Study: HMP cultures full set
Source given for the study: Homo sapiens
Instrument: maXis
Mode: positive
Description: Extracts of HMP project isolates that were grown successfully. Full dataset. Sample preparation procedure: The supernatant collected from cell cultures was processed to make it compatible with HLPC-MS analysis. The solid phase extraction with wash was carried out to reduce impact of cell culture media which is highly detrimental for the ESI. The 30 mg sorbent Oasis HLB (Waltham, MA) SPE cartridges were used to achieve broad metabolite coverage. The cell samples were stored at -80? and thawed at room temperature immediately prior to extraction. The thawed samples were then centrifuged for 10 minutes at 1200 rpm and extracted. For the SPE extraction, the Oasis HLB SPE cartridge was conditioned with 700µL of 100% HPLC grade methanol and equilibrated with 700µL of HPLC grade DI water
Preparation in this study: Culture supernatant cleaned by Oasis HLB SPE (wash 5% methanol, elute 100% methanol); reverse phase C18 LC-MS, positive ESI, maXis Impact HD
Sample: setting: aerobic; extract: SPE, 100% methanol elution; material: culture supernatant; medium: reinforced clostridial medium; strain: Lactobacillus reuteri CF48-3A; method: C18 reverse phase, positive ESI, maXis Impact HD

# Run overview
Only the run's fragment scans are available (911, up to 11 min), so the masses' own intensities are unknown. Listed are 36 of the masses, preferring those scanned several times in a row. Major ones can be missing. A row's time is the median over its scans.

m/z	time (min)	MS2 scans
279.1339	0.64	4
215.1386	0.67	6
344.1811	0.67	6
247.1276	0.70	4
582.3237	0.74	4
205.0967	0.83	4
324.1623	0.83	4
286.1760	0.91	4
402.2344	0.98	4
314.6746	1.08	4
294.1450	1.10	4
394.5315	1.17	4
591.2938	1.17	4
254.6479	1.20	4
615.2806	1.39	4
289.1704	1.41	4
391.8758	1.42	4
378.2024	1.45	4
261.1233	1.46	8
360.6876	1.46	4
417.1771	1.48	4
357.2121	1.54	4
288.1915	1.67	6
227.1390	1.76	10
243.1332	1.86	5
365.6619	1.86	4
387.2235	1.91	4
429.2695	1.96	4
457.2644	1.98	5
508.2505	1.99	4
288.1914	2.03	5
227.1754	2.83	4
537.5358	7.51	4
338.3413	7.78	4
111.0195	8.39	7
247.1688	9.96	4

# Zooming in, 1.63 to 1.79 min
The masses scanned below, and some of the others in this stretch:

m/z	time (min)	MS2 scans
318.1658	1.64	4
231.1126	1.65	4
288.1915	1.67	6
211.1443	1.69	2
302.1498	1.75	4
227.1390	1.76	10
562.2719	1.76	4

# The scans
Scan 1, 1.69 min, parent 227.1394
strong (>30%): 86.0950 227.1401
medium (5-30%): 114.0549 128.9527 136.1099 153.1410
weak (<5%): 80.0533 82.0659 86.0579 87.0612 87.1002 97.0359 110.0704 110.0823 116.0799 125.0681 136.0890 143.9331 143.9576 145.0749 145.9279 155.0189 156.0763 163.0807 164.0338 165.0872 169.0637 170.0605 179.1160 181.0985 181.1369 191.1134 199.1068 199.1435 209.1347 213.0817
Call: Losses from the precursor: CO to 199.1435. Low-mass fragments fit 114.0549 C5H8NO2+, 86.0950 C5H12N+, 82.0659 C5H8N+. Possible markers: 86.0950 (leucine or isoleucine immonium). Ranked ion formulas (unconfirmed): C11H19N2O3+ 0.37. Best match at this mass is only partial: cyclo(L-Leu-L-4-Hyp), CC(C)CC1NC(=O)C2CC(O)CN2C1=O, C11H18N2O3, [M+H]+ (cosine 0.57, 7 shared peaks).

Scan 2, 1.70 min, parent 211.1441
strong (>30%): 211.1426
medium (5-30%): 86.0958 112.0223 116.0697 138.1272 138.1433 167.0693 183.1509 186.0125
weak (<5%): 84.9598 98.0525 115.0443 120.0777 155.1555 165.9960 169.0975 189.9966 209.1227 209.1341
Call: C11H19N2O2+; most likely C11H18N2O2 as [M+H]+. No structure assigned.

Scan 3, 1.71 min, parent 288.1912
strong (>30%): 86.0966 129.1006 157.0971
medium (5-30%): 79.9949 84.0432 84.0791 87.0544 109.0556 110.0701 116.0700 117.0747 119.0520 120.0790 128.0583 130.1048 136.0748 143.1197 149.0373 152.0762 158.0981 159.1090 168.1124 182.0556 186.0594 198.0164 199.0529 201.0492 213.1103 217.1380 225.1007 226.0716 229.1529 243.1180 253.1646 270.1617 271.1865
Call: Assigned ions: 157.0971 C7H13N2O2+, 136.0748 C8H10NO+, 116.0700 C5H10NO2+, 86.0966 C5H12N+, 84.0791 C5H10N+, 84.0432 C4H6NO+. Best ion formula, uncertain: C13H26N3O4+. Confidence 0.58.
Structure candidates for C13H25N3O4 [M+H]+, most likely first:
Gly-Val-Leu, CC(C)CC(NC(=O)C(NC(=O)CN)C(C)C)C(=O)O: 10%
Gly-Val-Ile, CCC(C)C(NC(=O)C(NC(=O)CN)C(C)C)C(=O)O: 9%
Gly-Ile-Val, CCC(C)C(NC(=O)CN)C(=O)NC(C(=O)O)C(C)C: 6%
CC(C)CC(NC(=O)C(C)(C)NC(=O)C(C)N)C(=O)O (in silico): 3%
something else: 72%

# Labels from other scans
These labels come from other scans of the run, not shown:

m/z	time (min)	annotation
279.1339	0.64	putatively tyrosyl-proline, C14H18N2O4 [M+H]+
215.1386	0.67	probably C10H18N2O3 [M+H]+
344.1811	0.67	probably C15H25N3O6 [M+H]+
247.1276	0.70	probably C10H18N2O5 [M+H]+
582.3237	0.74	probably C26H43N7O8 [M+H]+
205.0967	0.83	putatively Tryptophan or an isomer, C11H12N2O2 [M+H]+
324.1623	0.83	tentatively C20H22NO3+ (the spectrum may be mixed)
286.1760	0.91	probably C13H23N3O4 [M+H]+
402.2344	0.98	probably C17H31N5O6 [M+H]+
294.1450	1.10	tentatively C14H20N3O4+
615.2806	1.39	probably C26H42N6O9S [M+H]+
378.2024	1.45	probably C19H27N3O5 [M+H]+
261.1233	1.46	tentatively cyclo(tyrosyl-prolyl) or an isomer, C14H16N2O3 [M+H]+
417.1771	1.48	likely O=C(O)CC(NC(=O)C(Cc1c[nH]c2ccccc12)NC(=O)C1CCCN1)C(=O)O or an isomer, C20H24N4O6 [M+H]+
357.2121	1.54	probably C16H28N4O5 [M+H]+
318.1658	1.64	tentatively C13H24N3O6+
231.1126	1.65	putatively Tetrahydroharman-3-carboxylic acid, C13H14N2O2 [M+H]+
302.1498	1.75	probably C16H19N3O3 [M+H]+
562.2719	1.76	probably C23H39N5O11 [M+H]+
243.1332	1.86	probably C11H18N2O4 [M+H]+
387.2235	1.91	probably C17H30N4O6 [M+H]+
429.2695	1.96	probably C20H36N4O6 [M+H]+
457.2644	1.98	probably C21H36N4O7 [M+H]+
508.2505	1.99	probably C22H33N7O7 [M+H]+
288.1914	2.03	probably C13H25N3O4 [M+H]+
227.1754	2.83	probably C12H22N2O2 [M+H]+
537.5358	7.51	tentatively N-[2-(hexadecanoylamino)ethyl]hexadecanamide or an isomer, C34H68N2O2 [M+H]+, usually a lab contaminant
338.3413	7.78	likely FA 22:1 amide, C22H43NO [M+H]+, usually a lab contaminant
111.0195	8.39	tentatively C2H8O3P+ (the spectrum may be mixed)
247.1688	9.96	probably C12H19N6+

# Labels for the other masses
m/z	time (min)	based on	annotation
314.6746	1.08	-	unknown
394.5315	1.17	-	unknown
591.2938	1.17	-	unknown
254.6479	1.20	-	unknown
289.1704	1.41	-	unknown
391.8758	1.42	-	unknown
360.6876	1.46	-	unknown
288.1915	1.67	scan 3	tentatively C13H26N3O4+
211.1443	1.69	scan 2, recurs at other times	probably C11H18N2O2 [M+H]+ (perhaps background, or a peak's tail)
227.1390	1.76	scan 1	unknown
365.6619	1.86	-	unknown